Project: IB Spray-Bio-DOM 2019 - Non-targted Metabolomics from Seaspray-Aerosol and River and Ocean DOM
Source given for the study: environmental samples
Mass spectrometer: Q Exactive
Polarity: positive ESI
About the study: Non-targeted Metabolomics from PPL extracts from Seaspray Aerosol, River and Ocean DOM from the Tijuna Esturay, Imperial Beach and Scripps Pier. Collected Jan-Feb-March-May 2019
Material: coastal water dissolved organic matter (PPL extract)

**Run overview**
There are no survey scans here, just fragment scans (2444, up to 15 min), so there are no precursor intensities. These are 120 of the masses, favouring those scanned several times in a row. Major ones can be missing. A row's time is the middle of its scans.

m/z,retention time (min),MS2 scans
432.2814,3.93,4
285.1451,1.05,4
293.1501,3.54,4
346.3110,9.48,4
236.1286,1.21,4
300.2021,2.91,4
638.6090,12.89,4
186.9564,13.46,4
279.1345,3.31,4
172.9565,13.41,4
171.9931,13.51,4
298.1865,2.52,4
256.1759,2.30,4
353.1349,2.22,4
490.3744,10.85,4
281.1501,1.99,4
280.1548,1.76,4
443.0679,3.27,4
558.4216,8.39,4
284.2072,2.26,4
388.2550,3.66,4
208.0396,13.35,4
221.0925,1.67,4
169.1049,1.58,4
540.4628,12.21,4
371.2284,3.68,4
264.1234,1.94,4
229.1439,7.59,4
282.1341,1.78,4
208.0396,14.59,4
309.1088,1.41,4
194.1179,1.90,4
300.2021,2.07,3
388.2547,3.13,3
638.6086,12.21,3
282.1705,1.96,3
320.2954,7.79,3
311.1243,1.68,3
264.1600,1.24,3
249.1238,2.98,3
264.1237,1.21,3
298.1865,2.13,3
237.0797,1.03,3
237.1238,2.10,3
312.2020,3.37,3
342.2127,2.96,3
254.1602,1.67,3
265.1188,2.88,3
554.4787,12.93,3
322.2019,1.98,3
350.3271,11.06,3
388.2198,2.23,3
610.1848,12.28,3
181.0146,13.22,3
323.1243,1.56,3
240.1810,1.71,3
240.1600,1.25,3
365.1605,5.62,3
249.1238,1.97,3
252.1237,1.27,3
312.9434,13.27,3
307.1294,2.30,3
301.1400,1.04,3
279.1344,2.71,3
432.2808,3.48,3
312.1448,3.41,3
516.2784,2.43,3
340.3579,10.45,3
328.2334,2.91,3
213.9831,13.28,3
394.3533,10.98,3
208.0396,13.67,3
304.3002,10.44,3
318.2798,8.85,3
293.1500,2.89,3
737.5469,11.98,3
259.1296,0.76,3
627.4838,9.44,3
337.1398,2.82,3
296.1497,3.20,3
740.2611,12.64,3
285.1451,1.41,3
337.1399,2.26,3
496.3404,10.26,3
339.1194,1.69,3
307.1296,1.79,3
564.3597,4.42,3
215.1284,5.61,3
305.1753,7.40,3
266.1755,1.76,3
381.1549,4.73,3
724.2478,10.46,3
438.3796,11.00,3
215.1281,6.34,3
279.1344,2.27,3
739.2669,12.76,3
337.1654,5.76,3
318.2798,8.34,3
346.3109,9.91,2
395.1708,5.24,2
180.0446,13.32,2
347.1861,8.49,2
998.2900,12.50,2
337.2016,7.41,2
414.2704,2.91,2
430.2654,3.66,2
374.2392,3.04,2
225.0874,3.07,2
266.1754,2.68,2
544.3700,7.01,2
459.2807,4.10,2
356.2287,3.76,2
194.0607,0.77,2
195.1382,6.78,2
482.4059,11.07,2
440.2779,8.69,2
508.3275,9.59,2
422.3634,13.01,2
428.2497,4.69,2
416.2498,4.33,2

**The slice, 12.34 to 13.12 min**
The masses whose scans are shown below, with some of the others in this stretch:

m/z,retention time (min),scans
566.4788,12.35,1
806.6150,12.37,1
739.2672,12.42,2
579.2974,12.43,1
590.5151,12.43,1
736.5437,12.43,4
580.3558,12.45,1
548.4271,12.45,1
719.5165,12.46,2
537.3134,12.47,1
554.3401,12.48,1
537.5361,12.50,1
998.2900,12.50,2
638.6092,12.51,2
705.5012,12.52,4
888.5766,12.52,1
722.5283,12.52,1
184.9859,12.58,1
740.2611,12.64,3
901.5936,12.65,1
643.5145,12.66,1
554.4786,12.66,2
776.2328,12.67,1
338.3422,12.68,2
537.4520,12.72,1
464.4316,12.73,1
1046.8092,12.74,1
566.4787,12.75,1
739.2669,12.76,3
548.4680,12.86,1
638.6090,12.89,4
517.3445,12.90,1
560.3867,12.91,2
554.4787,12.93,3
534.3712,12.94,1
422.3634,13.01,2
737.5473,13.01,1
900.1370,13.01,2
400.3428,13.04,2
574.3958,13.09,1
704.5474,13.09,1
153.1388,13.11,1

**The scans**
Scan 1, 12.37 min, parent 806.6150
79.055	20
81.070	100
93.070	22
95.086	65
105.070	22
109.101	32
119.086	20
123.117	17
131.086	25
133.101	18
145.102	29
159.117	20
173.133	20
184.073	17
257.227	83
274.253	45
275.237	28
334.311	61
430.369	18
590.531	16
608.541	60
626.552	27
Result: Losses from the precursor: C6H12O6 to 626.552. Assigned ions: 257.227 C19H29+, 95.086 C7H11+, 81.070 C6H9+. A weak lead: HexCer 41:5;O3, C47H83NO9, [M+H]+. Confidence 0.69.

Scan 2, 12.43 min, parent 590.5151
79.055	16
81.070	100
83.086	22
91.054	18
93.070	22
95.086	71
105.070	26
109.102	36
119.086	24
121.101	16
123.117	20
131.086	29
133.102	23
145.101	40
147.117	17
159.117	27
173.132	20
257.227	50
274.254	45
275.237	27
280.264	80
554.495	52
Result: Peaks explained: 554.495 C37H64NO2+, 280.264 C18H34NO+, 274.254 C19H32N+, 257.227 C19H29+, 95.086 C7H11+, 81.070 C6H9+. Ion formula C37H68NO4+; adduct and structure open. Confidence 0.98.

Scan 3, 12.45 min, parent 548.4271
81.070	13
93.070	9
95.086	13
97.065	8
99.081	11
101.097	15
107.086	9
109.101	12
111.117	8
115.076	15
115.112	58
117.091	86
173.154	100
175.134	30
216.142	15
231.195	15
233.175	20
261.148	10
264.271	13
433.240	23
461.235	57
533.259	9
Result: Fragments with one fitting formula: 173.154 C10H21O2+, 117.091 C6H13O2+, 115.112 C7H15O+, 115.076 C6H11O2+, 101.097 C6H13O+.

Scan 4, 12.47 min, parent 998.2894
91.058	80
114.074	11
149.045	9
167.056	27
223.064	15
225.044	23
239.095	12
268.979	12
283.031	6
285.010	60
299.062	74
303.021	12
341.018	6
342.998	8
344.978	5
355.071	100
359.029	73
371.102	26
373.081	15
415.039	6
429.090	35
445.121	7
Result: Reads as siloxane background ion. Confidence 0.95.

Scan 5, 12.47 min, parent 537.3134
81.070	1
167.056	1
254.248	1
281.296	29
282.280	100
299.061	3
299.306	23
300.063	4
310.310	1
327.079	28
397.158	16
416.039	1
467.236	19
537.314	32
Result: Assigned ions: 467.236 C28H36O4P+, 397.158 C23H26O4P+, 327.079 C18H16O4P+. Tentative composition C33H46O4P+. Some main peaks are unassigned, so the spectrum may be mixed.

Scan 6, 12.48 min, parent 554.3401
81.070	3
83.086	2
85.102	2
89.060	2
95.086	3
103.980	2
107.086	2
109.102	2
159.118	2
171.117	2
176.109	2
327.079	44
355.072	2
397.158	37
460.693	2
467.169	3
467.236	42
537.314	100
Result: Losses from the precursor: NH3 to 537.314. Fragment formulas: 537.314 C33H46O4P+, 467.236 C28H36O4P+, 327.079 C18H16O4P+. Tentative composition C33H49NO4P+. Confidence 0.73.
Possible structures for C33H45O4P [M+NH4]+ (probability): 46% tris[4-(2-methylbutan-2-yl)phenyl] phosphate, CCC(C)(C)c1ccc(OP(=O)(Oc2ccc(C(C)(C)CC)cc2)Oc2ccc(C(C)(C)CC)cc2)cc1; 5% tris(4-pentylphenyl) phosphate, CCCCCc1ccc(OP(=O)(Oc2ccc(CCCCC)cc2)Oc2ccc(CCCCC)cc2)cc1; 49% not listed

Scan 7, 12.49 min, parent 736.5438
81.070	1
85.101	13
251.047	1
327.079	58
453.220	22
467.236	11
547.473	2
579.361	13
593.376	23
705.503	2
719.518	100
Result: Losses from the precursor: NH3 to 719.518. Tentative composition C46H75NO4P+. Another ion of the same compound would help confirm this. Confidence 0.71.

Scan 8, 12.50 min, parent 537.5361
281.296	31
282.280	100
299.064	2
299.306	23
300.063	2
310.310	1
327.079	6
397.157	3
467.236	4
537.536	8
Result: Fragments: 299.306 C18H39N2O+, 282.280 C18H36NO+, 281.296 C18H37N2+. Likely N-[2-(hexadecanoylamino)ethyl]hexadecanamide, CCCCCCCCCCCCCCCC(=O)NCCNC(=O)CCCCCCCCCCCCCCC or a close isomer (C34H68N2O2, [M+H]+). Confidence 0.73. Class: Fatty Acyls.

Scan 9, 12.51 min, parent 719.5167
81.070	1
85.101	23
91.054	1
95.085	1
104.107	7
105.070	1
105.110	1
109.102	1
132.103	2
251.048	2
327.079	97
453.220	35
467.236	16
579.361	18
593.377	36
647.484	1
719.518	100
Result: Fragment formulas: 593.377 C37H54O4P+, 579.361 C36H52O4P+, 467.236 C28H36O4P+, 453.220 C27H34O4P+, 327.079 C18H16O4P+, 85.101 C6H13+. C46H72O4P+; most likely C46H71O4P as [M+H]+. No structure assigned. Confidence 0.72.

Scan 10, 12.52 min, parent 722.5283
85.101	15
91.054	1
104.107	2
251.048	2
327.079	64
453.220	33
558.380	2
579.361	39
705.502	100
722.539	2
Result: Losses from the precursor: NH3 to 705.502. Fragments: 705.502 C45H70O4P+, 579.361 C36H52O4P+, 453.220 C27H34O4P+, 327.079 C18H16O4P+, 85.101 C6H13+. Tentative composition C45H73NO4P+. Confidence 0.51.
Possible structures for C45H69O4P [M+NH4]+ (probability): 20% tris(4-nonylphenyl) phosphate, CCCCCCCCCc1ccc(OP(=O)(Oc2ccc(CCCCCCCCC)cc2)Oc2ccc(CCCCCCCCC)cc2)cc1; 5% tris(2-nonylphenyl) phosphate, CCCCCCCCCc1ccccc1OP(=O)(Oc1ccccc1CCCCCCCCC)Oc1ccccc1CCCCCCCCC; 3% (3-nonylphenyl) bis(4-nonylphenyl) phosphate, CCCCCCCCCc1ccc(OP(=O)(Oc2ccc(CCCCCCCCC)cc2)Oc2cccc(CCCCCCCCC)c2)cc1; 3% CC(C)CCCCCCc1ccc(OP(=O)(Oc2ccc(CCCCCCC(C)C)cc2)Oc2ccc(CCCCCCC(C)C)cc2)cc1 (in silico); 69% not listed

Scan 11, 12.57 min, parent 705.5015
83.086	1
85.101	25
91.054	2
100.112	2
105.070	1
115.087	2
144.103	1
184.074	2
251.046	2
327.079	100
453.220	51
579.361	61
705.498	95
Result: Fragments: 579.361 C36H52O4P+, 327.079 C18H16O4P+. Tentative composition C45H70O4P+. Confidence 0.67. Class: Organic phosphoric acids and derivatives.
Possible structures for C45H69O4P [M+H]+ (probability): 9% tris(2-nonylphenyl) phosphate, CCCCCCCCCc1ccccc1OP(=O)(Oc1ccccc1CCCCCCCCC)Oc1ccccc1CCCCCCCCC; 7% tris[2-(7-methyloctyl)phenyl] phosphate, CC(C)CCCCCCc1ccccc1OP(=O)(Oc1ccccc1CCCCCCC(C)C)Oc1ccccc1CCCCCCC(C)C; 7% tris(4-nonylphenyl) phosphate, CCCCCCCCCc1ccc(OP(=O)(Oc2ccc(CCCCCCCCC)cc2)Oc2ccc(CCCCCCCCC)cc2)cc1; 4% CCCCCCC(C)(C)c1ccc(OP(=O)(Oc2ccc(C(C)(C)CCCCCC)cc2)Oc2ccc(C(C)(C)CCCCCC)cc2)cc1 (in silico); 73% not listed

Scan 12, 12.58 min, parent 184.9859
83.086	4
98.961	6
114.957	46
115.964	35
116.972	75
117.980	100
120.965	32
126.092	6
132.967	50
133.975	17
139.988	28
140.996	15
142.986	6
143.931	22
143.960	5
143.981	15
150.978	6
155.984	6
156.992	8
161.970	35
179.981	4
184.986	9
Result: Reads as inorganic or metal-containing ion. Confidence 0.80.

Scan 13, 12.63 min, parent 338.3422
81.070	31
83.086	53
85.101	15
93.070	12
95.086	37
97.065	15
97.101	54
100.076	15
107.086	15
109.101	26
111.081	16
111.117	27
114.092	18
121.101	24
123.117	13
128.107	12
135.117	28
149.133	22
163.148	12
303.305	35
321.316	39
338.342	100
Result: Losses from the precursor: NH3 to 321.316, H2O + NH3 to 303.305. Peaks explained: 321.316 C22H41O+, 97.101 C7H13+, 95.086 C7H11+, 83.086 C6H11+. C22H44NO+; most likely C22H43NO as [M+H]+. No structure assigned. Confidence 0.98. Class: Fatty Acyls.

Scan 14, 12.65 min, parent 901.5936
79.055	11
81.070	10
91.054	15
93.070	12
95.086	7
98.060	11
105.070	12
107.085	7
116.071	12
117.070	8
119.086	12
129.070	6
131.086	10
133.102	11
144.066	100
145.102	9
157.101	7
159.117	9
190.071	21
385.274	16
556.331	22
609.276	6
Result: Fragments with one fitting formula: 144.066 C6H10NO3+, 119.086 C9H11+, 116.071 C5H10NO2+, 105.070 C8H9+, 91.054 C7H7+.

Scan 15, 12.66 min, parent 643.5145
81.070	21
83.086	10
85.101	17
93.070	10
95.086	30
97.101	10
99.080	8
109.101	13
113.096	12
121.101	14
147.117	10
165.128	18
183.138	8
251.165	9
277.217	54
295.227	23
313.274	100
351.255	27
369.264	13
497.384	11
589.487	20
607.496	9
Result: Fragments with one fitting formula: 165.128 C11H17O+, 121.101 C9H13+, 95.086 C7H11+, 85.101 C6H13+, 81.070 C6H9+. Tentative formulas, best first: C37H71O8+ 0.71. The first would be C37H70O8 as [M+H]+.

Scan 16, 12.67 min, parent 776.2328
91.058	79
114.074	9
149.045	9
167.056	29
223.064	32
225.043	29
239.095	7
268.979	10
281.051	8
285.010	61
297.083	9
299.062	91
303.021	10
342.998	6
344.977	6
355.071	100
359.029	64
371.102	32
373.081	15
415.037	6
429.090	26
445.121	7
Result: Reads as siloxane background ion. Confidence 0.95.

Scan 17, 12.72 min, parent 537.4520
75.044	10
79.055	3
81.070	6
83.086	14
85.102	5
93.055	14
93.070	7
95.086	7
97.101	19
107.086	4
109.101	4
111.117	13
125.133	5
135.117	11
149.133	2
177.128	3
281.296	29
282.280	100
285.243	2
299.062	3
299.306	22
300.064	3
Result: Tentative composition C33H61O5+. Another ion of the same compound would help confirm this. Some main peaks are unassigned, so the spectrum may be mixed.

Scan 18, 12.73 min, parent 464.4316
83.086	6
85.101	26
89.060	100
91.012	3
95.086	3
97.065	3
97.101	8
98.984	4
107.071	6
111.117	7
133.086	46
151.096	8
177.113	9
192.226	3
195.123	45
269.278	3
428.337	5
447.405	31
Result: Losses from the precursor: NH3 to 447.405. Assigned ions: 447.405 C26H55O5+, 195.123 C8H19O5+. [M+NH4]+ of C26H54O5; a weak lead is 2-[2-[2-(2-octadecoxyethoxy)ethoxy]ethoxy]ethanol, CCCCCCCCCCCCCCCCCCOCCOCCOCCOCCO or something close to it. Confidence 0.69. Class: Organooxygen compounds.

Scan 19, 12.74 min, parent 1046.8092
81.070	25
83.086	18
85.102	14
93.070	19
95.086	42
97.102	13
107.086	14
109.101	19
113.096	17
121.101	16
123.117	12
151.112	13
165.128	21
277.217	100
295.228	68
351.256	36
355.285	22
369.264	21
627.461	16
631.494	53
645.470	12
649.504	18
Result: Fragments with one fitting formula: 165.128 C11H17O+, 109.101 C8H13+, 95.086 C7H11+, 93.070 C7H9+, 81.070 C6H9+.

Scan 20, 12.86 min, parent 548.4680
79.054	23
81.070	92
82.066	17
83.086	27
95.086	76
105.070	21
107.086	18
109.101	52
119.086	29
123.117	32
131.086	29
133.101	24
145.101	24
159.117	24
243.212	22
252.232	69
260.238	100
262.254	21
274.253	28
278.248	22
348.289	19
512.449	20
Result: Peaks explained: 260.238 C18H30N+, 95.086 C7H11+, 81.070 C6H9+. Ion formula C34H62NO4+; adduct and structure open. Confidence 1.00.

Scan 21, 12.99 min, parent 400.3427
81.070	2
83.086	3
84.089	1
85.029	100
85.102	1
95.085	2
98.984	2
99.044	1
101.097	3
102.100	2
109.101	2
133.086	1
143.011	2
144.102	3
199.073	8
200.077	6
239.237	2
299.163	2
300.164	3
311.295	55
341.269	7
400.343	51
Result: Peaks explained: 311.295 C20H39O2+, 85.029 C4H5O2+. acylcarnitine; CAR 16:0; C23H45NO4; [M+H]+.

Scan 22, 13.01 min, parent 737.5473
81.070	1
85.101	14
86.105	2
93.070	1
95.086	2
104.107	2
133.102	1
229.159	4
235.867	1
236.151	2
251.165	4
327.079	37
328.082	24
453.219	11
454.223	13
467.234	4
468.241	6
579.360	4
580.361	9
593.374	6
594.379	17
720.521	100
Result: Losses from the precursor: NH3 to 720.521. Fragments with one fitting formula: 85.101 C6H13+.

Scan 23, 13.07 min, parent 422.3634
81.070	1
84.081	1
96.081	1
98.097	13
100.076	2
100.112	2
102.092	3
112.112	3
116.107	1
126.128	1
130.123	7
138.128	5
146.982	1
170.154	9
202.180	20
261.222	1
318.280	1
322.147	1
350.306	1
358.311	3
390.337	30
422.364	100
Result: C26H48NO3+; most likely C26H47NO3 as [M+H]+. No structure assigned. Confidence 0.97.

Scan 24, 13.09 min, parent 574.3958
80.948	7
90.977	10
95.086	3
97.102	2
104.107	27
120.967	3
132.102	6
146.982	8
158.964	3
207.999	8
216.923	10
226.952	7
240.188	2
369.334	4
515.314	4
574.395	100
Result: Fragments with one fitting formula: 132.102 C6H14NO2+, 104.107 C5H14NO+, 95.086 C7H11+. Often a marker: 104.107 (choline); isomers are possible.

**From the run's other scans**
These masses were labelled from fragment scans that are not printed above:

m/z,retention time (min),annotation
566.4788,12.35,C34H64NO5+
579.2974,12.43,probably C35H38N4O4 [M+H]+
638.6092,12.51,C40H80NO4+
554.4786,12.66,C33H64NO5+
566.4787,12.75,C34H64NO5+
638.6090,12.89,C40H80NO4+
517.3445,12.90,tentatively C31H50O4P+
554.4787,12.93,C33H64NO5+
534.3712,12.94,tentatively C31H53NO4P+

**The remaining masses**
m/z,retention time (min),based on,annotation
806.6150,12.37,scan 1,"tentatively HexCer 41:5;O3, C47H83NO9 [M+H]+"
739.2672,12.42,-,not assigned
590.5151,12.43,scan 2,C37H68NO4+
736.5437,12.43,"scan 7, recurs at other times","tentatively C46H75NO4P+ (perhaps background, or a peak's tail)"
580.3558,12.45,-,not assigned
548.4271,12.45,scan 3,not assigned
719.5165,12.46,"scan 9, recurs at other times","probably C46H71O4P [M+H]+ (perhaps background, or a peak's tail)"
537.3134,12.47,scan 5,tentatively C33H46O4P+ (the spectrum may be mixed)
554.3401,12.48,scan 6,tentatively C33H49NO4P+
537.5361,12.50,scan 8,"likely N-[2-(hexadecanoylamino)ethyl]hexadecanamide or an isomer, C34H68N2O2 [M+H]+, usually a lab contaminant"
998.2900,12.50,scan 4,probably a siloxane background ion
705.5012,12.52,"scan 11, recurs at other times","tentatively C45H70O4P+ (perhaps background, or a peak's tail)"
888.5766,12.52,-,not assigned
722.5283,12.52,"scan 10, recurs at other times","tentatively C45H73NO4P+ (perhaps background, or a peak's tail)"
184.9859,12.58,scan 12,probably an inorganic or metal-containing ion
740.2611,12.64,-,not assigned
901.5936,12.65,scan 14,not assigned
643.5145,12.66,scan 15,not assigned
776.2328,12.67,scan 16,probably a siloxane background ion
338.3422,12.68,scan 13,probably C22H43NO [M+H]+
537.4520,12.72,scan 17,tentatively C33H61O5+ (the spectrum may be mixed)
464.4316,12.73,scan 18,"tentatively 2-[2-[2-(2-octadecoxyethoxy)ethoxy]ethoxy]ethanol or an isomer, C26H54O5 [M+NH4]+, usually a lab contaminant"
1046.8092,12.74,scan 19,not assigned
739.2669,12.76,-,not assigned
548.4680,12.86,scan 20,C34H62NO4+
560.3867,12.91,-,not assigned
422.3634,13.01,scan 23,probably C26H47NO3 [M+H]+
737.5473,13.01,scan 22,not assigned
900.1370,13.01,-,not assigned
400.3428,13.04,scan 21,"CAR 16:0, C23H45NO4 [M+H]+"
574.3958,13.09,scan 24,not assigned
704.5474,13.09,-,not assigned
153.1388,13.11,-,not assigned